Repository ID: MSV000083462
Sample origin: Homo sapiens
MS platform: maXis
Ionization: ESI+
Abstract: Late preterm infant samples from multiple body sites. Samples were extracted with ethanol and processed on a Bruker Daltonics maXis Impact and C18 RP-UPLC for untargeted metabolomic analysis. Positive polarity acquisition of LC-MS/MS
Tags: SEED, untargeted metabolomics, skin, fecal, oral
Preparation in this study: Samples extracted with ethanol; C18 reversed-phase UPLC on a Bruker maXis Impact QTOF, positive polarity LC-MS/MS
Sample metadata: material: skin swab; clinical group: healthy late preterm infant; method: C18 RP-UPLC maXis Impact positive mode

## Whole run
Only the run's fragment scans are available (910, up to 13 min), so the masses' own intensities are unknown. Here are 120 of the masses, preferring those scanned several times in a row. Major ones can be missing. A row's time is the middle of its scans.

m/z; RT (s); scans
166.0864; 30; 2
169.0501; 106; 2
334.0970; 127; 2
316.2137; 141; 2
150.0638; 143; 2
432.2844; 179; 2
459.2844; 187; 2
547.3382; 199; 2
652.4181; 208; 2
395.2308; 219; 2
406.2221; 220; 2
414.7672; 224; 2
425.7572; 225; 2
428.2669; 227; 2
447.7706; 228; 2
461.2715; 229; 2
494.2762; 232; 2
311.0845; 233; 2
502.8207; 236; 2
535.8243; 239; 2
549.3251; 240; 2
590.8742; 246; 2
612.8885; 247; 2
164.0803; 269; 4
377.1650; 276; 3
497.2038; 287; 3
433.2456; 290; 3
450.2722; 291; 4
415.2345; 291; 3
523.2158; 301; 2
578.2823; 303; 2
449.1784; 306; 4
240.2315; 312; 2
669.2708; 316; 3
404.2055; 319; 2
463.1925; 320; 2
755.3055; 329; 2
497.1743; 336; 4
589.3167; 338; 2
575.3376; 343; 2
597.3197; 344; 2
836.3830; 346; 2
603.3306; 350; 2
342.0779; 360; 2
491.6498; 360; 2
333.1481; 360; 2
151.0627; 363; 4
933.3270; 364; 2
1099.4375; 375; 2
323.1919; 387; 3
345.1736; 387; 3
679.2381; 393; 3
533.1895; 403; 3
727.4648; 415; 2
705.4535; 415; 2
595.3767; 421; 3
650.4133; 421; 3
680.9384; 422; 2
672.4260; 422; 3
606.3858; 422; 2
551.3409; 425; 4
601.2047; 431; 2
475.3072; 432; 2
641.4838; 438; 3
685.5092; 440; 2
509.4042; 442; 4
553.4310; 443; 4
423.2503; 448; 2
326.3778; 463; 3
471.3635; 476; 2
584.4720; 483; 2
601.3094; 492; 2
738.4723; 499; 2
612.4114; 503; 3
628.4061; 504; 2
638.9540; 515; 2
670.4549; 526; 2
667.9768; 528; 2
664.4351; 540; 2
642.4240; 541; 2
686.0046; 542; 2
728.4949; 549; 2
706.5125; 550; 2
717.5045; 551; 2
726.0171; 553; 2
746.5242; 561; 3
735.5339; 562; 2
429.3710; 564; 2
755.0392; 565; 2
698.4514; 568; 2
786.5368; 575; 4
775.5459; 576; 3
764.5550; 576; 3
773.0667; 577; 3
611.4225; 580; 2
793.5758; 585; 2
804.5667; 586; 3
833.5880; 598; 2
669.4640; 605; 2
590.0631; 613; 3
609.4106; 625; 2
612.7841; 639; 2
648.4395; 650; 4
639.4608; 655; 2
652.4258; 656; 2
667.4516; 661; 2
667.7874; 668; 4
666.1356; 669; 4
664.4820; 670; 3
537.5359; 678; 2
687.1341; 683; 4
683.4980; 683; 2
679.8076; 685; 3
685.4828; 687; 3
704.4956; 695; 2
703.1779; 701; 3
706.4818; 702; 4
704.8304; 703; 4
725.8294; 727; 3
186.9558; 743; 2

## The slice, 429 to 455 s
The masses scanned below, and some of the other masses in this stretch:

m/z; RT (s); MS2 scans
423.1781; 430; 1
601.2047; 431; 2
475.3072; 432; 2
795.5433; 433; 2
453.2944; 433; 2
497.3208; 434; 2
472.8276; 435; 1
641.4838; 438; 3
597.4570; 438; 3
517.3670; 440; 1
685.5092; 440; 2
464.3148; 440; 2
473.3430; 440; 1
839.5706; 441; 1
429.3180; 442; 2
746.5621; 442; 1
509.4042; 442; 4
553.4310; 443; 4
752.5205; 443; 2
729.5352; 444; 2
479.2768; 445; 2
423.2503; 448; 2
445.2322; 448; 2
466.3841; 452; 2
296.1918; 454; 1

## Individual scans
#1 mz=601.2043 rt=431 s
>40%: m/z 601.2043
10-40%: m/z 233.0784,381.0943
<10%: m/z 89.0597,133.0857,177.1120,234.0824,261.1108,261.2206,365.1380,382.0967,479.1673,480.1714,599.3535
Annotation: Tentative composition C25H38NaO15+. This spectrum alone may not be enough to confirm it.

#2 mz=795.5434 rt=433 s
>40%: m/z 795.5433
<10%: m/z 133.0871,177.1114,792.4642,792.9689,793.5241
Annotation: Tentative composition C39H80NaO14+. Another ion of the same compound would help confirm this.

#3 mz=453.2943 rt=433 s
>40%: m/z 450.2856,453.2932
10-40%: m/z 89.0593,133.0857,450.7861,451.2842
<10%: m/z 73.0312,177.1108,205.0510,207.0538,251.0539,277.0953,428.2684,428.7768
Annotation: Low-mass fragments fit 89.0593 C4H9O2+. Often a marker: 89.0593 (polyethylene glycol unit); isomers are possible.

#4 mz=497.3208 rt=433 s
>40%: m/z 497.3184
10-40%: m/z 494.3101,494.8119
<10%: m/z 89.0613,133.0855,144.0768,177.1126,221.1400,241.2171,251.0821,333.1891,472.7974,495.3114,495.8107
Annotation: Low-mass fragments fit 89.0613 C4H9O2+. Often a marker: 89.0613 (polyethylene glycol unit); isomers are possible.

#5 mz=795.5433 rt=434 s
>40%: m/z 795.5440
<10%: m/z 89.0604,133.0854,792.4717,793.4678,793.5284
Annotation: Tentative composition C39H80NaO14+. Another ion of the same compound would help confirm this.

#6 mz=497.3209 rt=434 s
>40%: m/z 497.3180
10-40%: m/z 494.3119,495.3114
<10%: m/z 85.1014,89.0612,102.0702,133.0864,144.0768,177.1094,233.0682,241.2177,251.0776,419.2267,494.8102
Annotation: Low-mass fragments fit 89.0612 C4H9O2+, 85.1014 C6H13+. Often a marker: 89.0612 (polyethylene glycol unit); isomers are possible.

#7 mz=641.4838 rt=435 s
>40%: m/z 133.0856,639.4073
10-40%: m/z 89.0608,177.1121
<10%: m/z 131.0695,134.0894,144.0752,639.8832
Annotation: Ion formula C33H69O11+; adduct and structure open. A better scan would help confirm this.

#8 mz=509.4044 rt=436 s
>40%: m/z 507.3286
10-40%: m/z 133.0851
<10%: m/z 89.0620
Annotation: Ion formula C27H57O8+; adduct and structure open. A better scan would help confirm this. Some main peaks are unassigned, so the spectrum may be mixed.

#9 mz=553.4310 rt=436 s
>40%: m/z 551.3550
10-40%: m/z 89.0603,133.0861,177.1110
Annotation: Tentative composition C29H61O9+. Some main peaks are unassigned, so the spectrum may be mixed.

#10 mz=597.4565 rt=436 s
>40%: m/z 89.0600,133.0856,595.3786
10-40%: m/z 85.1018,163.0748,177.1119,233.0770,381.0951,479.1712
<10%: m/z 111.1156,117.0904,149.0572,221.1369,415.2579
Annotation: Ion C31H65O10+, likely [M+H]+ of C31H64O10; structure open. A better scan would help confirm this.
Peak assignments: m/z 85.1018 C6H13+; m/z 89.0600 C4H9O2+; m/z 111.1156 C8H15+; m/z 117.0904 C6H13O2+; m/z 133.0856 C6H13O3+; m/z 163.0748 C10H11O2+; m/z 177.1119 C8H17O4+; m/z 221.1369 C10H21O5+; m/z 415.2579 C18H39O10+
Candidates for C31H64O10 [M+H]+, with the chance of each: CCCCCCCCCCCCCOCCOCCOCCOCCOCCOCCOCCOCCOCCO: 0.23; CC(C)CCCCCCCCCCOCCOCCOCCOCCOCCOCCOCCOCCOCCO: 0.03; other: 0.74

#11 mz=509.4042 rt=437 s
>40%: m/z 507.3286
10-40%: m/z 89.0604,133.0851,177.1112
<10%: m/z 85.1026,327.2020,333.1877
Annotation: Ion formula C27H57O8+; adduct and structure open. A better scan would help confirm this.

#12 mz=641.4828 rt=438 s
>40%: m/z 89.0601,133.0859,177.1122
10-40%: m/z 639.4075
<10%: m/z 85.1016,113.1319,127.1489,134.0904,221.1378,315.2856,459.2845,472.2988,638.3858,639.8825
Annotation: Ion C33H69O11+, likely [M+H]+ of C33H68O11; structure open. A better scan would help confirm this.
Peak assignments: m/z 85.1016 C6H13+; m/z 89.0601 C4H9O2+; m/z 113.1319 C8H17+; m/z 127.1489 C9H19+; m/z 133.0859 C6H13O3+; m/z 177.1122 C8H17O4+; m/z 221.1378 C10H21O5+; m/z 459.2845 C20H43O11+
Candidates for C33H68O11 [M+H]+, with the chance of each: C13-Alcohol-10-ethoxylate, CCCCCCCCCCCCCOCCOCCOCCOCCOCCOCCOCCOCCOCCOCCO: 0.27; other: 0.73

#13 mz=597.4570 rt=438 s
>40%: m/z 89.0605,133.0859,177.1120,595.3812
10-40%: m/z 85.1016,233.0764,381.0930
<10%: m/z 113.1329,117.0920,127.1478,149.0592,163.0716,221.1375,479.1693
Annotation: Ion C31H65O10+, likely [M+H]+ of C31H64O10; structure open. A better scan would help confirm this.
Peak assignments: m/z 85.1016 C6H13+; m/z 89.0605 C4H9O2+; m/z 113.1329 C8H17+; m/z 117.0920 C6H13O2+; m/z 127.1478 C9H19+; m/z 133.0859 C6H13O3+; m/z 149.0592 C9H9O2+; m/z 177.1120 C8H17O4+; m/z 221.1375 C10H21O5+
Candidates for C31H64O10 [M+H]+, with the chance of each: CCCCCCCCCCCCCOCCOCCOCCOCCOCCOCCOCCOCCOCCO: 0.23; CC(C)CCCCCCCCCCOCCOCCOCCOCCOCCOCCOCCOCCOCCO: 0.04; CCCCCCCCCCC(C)COCCOCCOCCOCCOCCOCCOCCOCCOCCO: 0.03; other: 0.70

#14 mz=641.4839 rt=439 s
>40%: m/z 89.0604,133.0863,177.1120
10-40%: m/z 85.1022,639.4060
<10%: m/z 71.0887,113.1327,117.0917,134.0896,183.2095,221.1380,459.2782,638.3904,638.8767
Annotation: Ion C33H69O11+, likely [M+H]+ of C33H68O11; structure open. A better scan would help confirm this.
Peak assignments: m/z 85.1022 C6H13+; m/z 89.0604 C4H9O2+; m/z 113.1327 C8H17+; m/z 117.0917 C6H13O2+; m/z 133.0863 C6H13O3+; m/z 177.1120 C8H17O4+; m/z 183.2095 C13H27+; m/z 221.1380 C10H21O5+; m/z 459.2782 C20H43O11+
Candidates for C33H68O11 [M+H]+, with the chance of each: C13-Alcohol-10-ethoxylate, CCCCCCCCCCCCCOCCOCCOCCOCCOCCOCCOCCOCCOCCOCCO: 0.27; other: 0.73

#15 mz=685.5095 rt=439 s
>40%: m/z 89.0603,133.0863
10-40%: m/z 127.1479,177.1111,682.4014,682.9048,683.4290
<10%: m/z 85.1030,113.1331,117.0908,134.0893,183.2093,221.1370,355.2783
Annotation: Ion C35H73O12+, likely [M+H]+ of C35H72O12; structure open.
Peak assignments: m/z 85.1030 C6H13+; m/z 89.0603 C4H9O2+; m/z 113.1331 C8H17+; m/z 117.0908 C6H13O2+; m/z 127.1479 C9H19+; m/z 133.0863 C6H13O3+; m/z 177.1111 C8H17O4+; m/z 183.2093 C13H27+; m/z 221.1370 C10H21O5+
Candidates for C35H72O12 [M+H]+, with the chance of each: CCCCCCCCCCCCCOCCOCCOCCOCCOCCOCCOCCOCCOCCOCCOCCO: 0.42; CC(C)CCCCCCCCCCOCCOCCOCCOCCOCCOCCOCCOCCOCCOCCOCCO: 0.05; other: 0.53

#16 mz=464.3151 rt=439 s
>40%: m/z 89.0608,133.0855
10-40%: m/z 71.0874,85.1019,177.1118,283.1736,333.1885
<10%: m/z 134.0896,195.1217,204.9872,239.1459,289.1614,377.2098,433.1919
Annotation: Low-mass fragments fit 89.0608 C4H9O2+, 85.1019 C6H13+, 71.0874 C5H11+. Often a marker: 89.0608 (polyethylene glycol unit); isomers are possible.

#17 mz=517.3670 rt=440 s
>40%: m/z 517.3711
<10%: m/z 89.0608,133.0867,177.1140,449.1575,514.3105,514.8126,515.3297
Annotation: Ion C26H54NaO8+, likely [M+Na]+ of C26H54O8; structure open. Another ion of the same compound would help confirm this.
Peak assignments: m/z 89.0608 C4H9O2+; m/z 133.0867 C6H13O3+; m/z 177.1140 C8H17O4+; m/z 517.3711 C26H54NaO8+ precursor

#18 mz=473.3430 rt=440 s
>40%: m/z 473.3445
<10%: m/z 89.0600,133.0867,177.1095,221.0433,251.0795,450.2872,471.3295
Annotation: Ion C24H50NaO7+, likely [M+Na]+ of C24H50O7; structure open. A better scan would help confirm this.
Candidates for C24H50O7 [M+Na]+, with the chance of each: Hexaethylene glycol monododecyl ether, CCCCCCCCCCCCOCCOCCOCCOCCOCCOCCO: 0.33; other: 0.67

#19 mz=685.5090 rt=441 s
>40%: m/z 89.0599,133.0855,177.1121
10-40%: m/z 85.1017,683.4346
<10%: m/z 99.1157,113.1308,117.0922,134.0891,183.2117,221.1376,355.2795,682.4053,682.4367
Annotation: Ion C35H73O12+, likely [M+H]+ of C35H72O12; structure open.
Peak assignments: m/z 85.1017 C6H13+; m/z 89.0599 C4H9O2+; m/z 99.1157 C7H15+; m/z 117.0922 C6H13O2+; m/z 133.0855 C6H13O3+; m/z 177.1121 C8H17O4+; m/z 183.2117 C13H27+; m/z 221.1376 C10H21O5+
Candidates for C35H72O12 [M+H]+, with the chance of each: CCCCCCCCCCCCCOCCOCCOCCOCCOCCOCCOCCOCCOCCOCCOCCO: 0.42; CC(C)CCCCCCCCCCOCCOCCOCCOCCOCCOCCOCCOCCOCCOCCOCCO: 0.05; other: 0.53

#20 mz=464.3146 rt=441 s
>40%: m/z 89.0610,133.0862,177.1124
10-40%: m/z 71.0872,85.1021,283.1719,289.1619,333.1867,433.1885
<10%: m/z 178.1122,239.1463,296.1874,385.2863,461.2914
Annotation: Low-mass fragments fit 89.0610 C4H9O2+, 85.1021 C6H13+, 71.0872 C5H11+. Often a marker: 89.0610 (polyethylene glycol unit); isomers are possible.

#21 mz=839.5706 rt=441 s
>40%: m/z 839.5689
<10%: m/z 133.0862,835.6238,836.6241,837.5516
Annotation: Tentative composition C41H84NaO15+. A better scan would help confirm this.

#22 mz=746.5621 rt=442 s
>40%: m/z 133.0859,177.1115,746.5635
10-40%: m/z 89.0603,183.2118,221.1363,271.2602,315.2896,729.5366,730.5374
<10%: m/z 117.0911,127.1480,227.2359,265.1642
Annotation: Tentative composition C37H80NO13+.
Peak assignments: m/z 89.0603 C4H9O2+; m/z 117.0911 C6H13O2+; m/z 127.1480 C9H19+; m/z 133.0859 C6H13O3+; m/z 177.1115 C8H17O4+; m/z 183.2118 C13H27+; m/z 221.1363 C10H21O5+; m/z 227.2359 C15H31O+; m/z 265.1642 C12H25O6+; m/z 315.2896 C19H39O3+; m/z 729.5366 C37H77O13+; m/z 746.5635 C37H80NO13+ precursor
Candidates for C37H76O13 [M+NH4]+, with the chance of each: CCCCCCCCCCCCCOCCOCCOCCOCCOCCOCCOCCOCCOCCOCCOCCOCCO: 0.28; CC(C)CCCCCCCCCCOCCOCCOCCOCCOCCOCCOCCOCCOCCOCCOCCOCCO: 0.04; CCCCCCC(CCCCC)COCCOCCOCCOCCOCCOCCOCCOCCOCCOCCOCCOCCO: 0.03; other: 0.65

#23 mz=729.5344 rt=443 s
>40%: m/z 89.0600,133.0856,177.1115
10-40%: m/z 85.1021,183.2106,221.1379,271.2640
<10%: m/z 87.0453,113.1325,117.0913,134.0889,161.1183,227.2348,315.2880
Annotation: Tentatively CCCCCCCCCCCCCOCCOCCOCCOCCOCCOCCOCCOCCOCCOCCOCCOCCO or a related isomer (C37H76O13, [M+H]+).
Peak assignments: m/z 85.1021 C6H13+; m/z 87.0453 C4H7O2+; m/z 89.0600 C4H9O2+; m/z 113.1325 C8H17+; m/z 117.0913 C6H13O2+; m/z 133.0856 C6H13O3+; m/z 161.1183 C8H17O3+; m/z 177.1115 C8H17O4+; m/z 183.2106 C13H27+; m/z 221.1379 C10H21O5+; m/z 227.2348 C15H31O+; m/z 271.2640 C17H35O2+; m/z 315.2880 C19H39O3+
Candidates for C37H76O13 [M+H]+, with the chance of each: CCCCCCCCCCCCCOCCOCCOCCOCCOCCOCCOCCOCCOCCOCCOCCOCCO: 0.36; CC(C)CCCCCCCCCCOCCOCCOCCOCCOCCOCCOCCOCCOCCOCCOCCOCCO: 0.06; CCCCCCC(CCCCC)COCCOCCOCCOCCOCCOCCOCCOCCOCCOCCOCCOCCO: 0.05; CCCCCCCC(CCCCC)OCCOCCOCCOCCOCCOCCOCCOCCOCCOCCOCCOCCO: 0.04; other: 0.49

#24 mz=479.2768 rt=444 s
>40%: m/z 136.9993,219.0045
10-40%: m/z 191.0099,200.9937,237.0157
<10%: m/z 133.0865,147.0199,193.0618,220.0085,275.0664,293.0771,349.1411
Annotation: Formula candidates: C23H44O8P+ 0.41.

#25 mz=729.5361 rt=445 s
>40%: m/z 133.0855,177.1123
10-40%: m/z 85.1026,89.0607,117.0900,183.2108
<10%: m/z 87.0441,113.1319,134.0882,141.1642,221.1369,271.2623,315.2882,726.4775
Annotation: Tentative composition C37H77O13+. Another ion of the same compound would help confirm this.
Peak assignments: m/z 85.1026 C6H13+; m/z 87.0441 C4H7O2+; m/z 89.0607 C4H9O2+; m/z 113.1319 C8H17+; m/z 117.0900 C6H13O2+; m/z 133.0855 C6H13O3+; m/z 141.1642 C10H21+; m/z 177.1123 C8H17O4+; m/z 183.2108 C13H27+; m/z 221.1369 C10H21O5+; m/z 271.2623 C17H35O2+; m/z 315.2882 C19H39O3+

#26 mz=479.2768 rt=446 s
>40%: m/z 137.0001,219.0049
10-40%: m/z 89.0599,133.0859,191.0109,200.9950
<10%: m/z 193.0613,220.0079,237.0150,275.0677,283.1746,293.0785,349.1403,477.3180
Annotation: Low-mass fragments fit 89.0599 C4H9O2+. Formula candidates: C23H44O8P+ 0.35.

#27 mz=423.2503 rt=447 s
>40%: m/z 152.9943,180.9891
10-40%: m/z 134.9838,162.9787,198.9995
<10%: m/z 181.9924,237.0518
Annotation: Tentatively dibutyl 2-dibutoxyphosphorylbutanedioate, CCCCOC(=O)CC(C(=O)OCCCC)P(=O)(OCCCC)OCCCC (C20H39O7P, [M+H]+). A better scan would help confirm this.
Peak assignments: m/z 134.9838 C3H4O4P+; m/z 152.9943 C3H6O5P+; m/z 162.9787 C4H4O5P+; m/z 180.9891 C4H6O6P+; m/z 198.9995 C4H8O7P+; m/z 237.0518 C8H14O6P+
Candidates for C20H39O7P [M+H]+, with the chance of each: dibutyl 2-dibutoxyphosphorylbutanedioate, CCCCOC(=O)CC(C(=O)OCCCC)P(=O)(OCCCC)OCCCC: 0.57; other: 0.43

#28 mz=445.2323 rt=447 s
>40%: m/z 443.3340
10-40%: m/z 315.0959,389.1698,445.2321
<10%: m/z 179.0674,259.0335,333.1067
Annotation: Elutes with scan 27, and together they fit one molecule, C20H39O7P, as [M+H]+ there and [M+Na]+ here. The ion is then C20H39NaO7P+.

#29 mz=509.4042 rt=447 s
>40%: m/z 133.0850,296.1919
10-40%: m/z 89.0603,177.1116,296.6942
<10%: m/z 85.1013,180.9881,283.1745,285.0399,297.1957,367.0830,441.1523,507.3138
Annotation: Ion C27H57O8+, likely [M+H]+ of C27H56O8; structure open. Some main peaks are unassigned, so the spectrum may be mixed.

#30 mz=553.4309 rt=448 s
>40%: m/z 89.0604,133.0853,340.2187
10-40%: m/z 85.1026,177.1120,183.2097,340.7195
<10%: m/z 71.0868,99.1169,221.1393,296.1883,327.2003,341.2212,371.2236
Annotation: Ion C29H61O9+, likely [M+H]+ of C29H60O9; structure open.
Peak assignments: m/z 71.0868 C5H11+; m/z 85.1026 C6H13+; m/z 89.0604 C4H9O2+; m/z 99.1169 C7H15+; m/z 133.0853 C6H13O3+; m/z 177.1120 C8H17O4+; m/z 183.2097 C13H27+; m/z 221.1393 C10H21O5+; m/z 327.2003 C14H31O8+
Candidates for C29H60O9 [M+H]+, with the chance of each: CCCCCCCCCCCCCOCCOCCOCCOCCOCCOCCOCCOCCO: 0.22; CC(C)CCCCCCCCCCOCCOCCOCCOCCOCCOCCOCCOCCO: 0.03; other: 0.75

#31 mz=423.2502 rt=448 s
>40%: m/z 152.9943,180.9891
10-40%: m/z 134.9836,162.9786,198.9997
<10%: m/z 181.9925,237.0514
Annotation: Tentatively dibutyl 2-dibutoxyphosphorylbutanedioate, CCCCOC(=O)CC(C(=O)OCCCC)P(=O)(OCCCC)OCCCC (C20H39O7P, [M+H]+). A better scan would help confirm this.
Peak assignments: m/z 134.9836 C3H4O4P+; m/z 152.9943 C3H6O5P+; m/z 162.9786 C4H4O5P+; m/z 180.9891 C4H6O6P+; m/z 198.9997 C4H8O7P+; m/z 237.0514 C8H14O6P+
Candidates for C20H39O7P [M+H]+, with the chance of each: dibutyl 2-dibutoxyphosphorylbutanedioate, CCCCOC(=O)CC(C(=O)OCCCC)P(=O)(OCCCC)OCCCC: 0.57; other: 0.43

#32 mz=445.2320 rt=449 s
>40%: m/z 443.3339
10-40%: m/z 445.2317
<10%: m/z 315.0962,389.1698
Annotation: Appears at about the same time as scan 27, and together they fit one molecule, C20H39O7P, as [M+H]+ there and [M+Na]+ here. The ion is then C20H39NaO7P+.

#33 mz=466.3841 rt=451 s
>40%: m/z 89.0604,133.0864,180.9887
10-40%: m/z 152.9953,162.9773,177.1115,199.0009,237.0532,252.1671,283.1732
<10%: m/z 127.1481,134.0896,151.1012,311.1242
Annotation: Low-mass fragments fit 127.1481 C9H19+, 89.0604 C4H9O2+. Often a marker: 89.0604 (polyethylene glycol unit); isomers are possible.

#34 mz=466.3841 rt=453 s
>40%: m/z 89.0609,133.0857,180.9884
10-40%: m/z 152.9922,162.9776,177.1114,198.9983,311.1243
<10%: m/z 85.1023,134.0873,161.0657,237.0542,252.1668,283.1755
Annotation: Low-mass fragments fit 89.0609 C4H9O2+, 85.1023 C6H13+. Often a marker: 89.0609 (polyethylene glycol unit); isomers are possible.

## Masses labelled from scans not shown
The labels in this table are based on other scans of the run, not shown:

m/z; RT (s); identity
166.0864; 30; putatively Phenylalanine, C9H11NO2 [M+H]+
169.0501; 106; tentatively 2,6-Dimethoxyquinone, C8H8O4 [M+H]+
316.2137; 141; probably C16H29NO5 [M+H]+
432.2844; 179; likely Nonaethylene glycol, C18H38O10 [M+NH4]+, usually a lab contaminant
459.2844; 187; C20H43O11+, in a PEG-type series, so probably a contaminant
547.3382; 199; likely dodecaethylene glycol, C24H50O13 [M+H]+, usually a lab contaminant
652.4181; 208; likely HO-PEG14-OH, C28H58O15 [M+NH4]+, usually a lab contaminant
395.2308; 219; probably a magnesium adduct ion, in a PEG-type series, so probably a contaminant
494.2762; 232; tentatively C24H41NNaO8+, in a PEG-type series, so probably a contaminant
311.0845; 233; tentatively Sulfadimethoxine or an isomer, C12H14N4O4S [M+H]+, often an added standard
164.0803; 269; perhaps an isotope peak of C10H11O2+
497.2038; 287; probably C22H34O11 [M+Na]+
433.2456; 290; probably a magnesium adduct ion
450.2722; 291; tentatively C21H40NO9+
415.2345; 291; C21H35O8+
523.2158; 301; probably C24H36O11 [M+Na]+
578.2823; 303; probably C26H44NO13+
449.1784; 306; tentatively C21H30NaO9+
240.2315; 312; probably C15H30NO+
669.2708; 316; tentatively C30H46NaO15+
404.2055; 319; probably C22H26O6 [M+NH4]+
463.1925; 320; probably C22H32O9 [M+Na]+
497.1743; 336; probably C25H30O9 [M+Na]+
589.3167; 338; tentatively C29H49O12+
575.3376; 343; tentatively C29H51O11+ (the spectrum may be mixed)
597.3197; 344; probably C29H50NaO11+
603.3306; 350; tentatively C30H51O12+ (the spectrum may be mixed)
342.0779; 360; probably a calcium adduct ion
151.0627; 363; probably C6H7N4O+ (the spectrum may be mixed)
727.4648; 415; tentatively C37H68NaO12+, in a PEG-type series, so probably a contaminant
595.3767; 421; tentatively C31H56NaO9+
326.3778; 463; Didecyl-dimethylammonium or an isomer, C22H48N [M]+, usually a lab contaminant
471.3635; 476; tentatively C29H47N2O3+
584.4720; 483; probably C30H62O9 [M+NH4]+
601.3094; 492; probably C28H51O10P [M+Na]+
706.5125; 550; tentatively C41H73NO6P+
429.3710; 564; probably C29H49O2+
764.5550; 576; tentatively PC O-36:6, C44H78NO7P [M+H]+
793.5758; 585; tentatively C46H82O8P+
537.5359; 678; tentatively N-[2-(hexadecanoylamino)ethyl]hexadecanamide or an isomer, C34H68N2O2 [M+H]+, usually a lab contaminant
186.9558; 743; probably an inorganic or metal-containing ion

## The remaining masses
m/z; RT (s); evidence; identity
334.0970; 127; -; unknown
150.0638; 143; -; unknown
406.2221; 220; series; likely a PEG-type polymer or detergent, in a series with steps of C2H4O
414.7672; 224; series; likely a PEG-type polymer or detergent, in a series with steps of C2H4O
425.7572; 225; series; likely a PEG-type polymer or detergent, in a series with steps of C2H4O
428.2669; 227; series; likely a PEG-type polymer or detergent, in a series with steps of C2H4O
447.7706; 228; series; likely a PEG-type polymer or detergent, in a series with steps of C2H4O
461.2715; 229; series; likely a PEG-type polymer or detergent, in a series with steps of C2H4O
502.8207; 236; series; likely a PEG-type polymer or detergent, in a series with steps of C2H4O
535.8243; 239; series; likely a PEG-type polymer or detergent, in a series with steps of C2H4O
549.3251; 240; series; likely a PEG-type polymer or detergent, in a series with steps of C2H4O
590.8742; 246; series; likely a PEG-type polymer or detergent, in a series with steps of C2H4O
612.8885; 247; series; likely a PEG-type polymer or detergent, in a series with steps of C2H4O
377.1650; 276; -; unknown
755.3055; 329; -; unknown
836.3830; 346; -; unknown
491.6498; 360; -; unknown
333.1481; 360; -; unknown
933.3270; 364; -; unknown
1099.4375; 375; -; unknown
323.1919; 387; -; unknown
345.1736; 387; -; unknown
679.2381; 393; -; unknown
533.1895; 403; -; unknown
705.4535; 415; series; likely a PEG-type polymer or detergent, in a series with steps of C2H4O
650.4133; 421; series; likely a PEG-type polymer or detergent, in a series with steps of C2H4O
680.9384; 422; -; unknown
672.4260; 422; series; likely a PEG-type polymer or detergent, in a series with steps of C2H4O
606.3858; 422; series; likely a PEG-type polymer or detergent, in a series with steps of C2H4O
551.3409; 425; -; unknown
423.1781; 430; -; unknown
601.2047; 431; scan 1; tentatively C25H38NaO15+
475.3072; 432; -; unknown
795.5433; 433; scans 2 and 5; tentatively C39H80NaO14+
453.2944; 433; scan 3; unknown
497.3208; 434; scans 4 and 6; unknown
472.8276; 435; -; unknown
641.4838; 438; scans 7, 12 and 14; probably C33H68O11 [M+H]+
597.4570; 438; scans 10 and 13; probably C31H64O10 [M+H]+
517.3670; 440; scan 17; probably C26H54O8 [M+Na]+
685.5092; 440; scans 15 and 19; probably C35H72O12 [M+H]+
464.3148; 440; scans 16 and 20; unknown
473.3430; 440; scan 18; probably C24H50O7 [M+Na]+
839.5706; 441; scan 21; tentatively C41H84NaO15+
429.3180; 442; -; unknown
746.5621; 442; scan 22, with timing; probably [M+NH4]+ of the molecule that gives 729.5352 (C37H76O13), usually a lab contaminant
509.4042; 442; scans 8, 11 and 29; probably C27H56O8 [M+H]+ (the spectrum may be mixed)
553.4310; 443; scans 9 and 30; probably C29H60O9 [M+H]+
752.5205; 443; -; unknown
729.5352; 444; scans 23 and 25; tentatively CCCCCCCCCCCCCOCCOCCOCCOCCOCCOCCOCCOCCOCCOCCOCCOCCO or an isomer, C37H76O13 [M+H]+, usually a lab contaminant
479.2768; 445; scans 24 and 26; unknown
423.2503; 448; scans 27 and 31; tentatively dibutyl 2-dibutoxyphosphorylbutanedioate, C20H39O7P [M+H]+, usually a lab contaminant
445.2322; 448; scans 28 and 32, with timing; probably [M+Na]+ of the molecule that gives 423.2503 (tentatively dibutyl 2-dibutoxyphosphorylbutanedioate), usually a lab contaminant
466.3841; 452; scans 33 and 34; unknown
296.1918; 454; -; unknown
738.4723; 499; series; likely a PEG-type polymer or detergent, in a series with steps of C2H4O
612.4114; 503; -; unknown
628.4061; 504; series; likely a PEG-type polymer or detergent, in a series with steps of C2H4O
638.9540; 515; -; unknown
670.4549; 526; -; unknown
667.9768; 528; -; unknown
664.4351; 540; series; likely a PEG-type polymer or detergent, in a series with steps of C2H4O
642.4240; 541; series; likely a PEG-type polymer or detergent, in a series with steps of C2H4O
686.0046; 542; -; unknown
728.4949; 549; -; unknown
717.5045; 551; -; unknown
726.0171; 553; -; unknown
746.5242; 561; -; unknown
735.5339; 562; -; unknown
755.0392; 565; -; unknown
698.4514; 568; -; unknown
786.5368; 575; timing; probably [M+Na]+ of the molecule that gives 764.5550 (tentatively PC O-36:6)
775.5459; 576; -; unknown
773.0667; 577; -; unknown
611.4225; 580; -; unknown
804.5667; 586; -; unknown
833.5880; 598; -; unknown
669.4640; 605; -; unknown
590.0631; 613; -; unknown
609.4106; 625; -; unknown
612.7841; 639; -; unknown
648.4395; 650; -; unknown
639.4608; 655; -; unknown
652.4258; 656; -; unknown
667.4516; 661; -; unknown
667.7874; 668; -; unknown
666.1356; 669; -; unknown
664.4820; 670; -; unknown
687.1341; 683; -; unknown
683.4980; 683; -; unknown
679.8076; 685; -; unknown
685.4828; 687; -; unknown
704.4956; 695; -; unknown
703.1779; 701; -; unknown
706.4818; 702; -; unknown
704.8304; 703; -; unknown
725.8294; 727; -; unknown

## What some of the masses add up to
- At 444 s, 2 masses probably come from one molecule, tentatively CCCCCCCCCCCCCOCCOCCOCCOCCOCCOCCOCCOCCOCCOCCOCCOCCO or an isomer (C37H76O13), usually a lab contaminant: 729.5352 [M+H]+ and 746.5621 [M+NH4]+.
- At 448 s, 2 masses probably come from one molecule, tentatively dibutyl 2-dibutoxyphosphorylbutanedioate (C20H39O7P), usually a lab contaminant: 423.2503 [M+H]+ and 445.2322 [M+Na]+.
- At 576 s, 2 masses probably come from one molecule, tentatively PC O-36:6 (C44H78NO7P): 764.5550 [M+H]+ and 786.5368 [M+Na]+.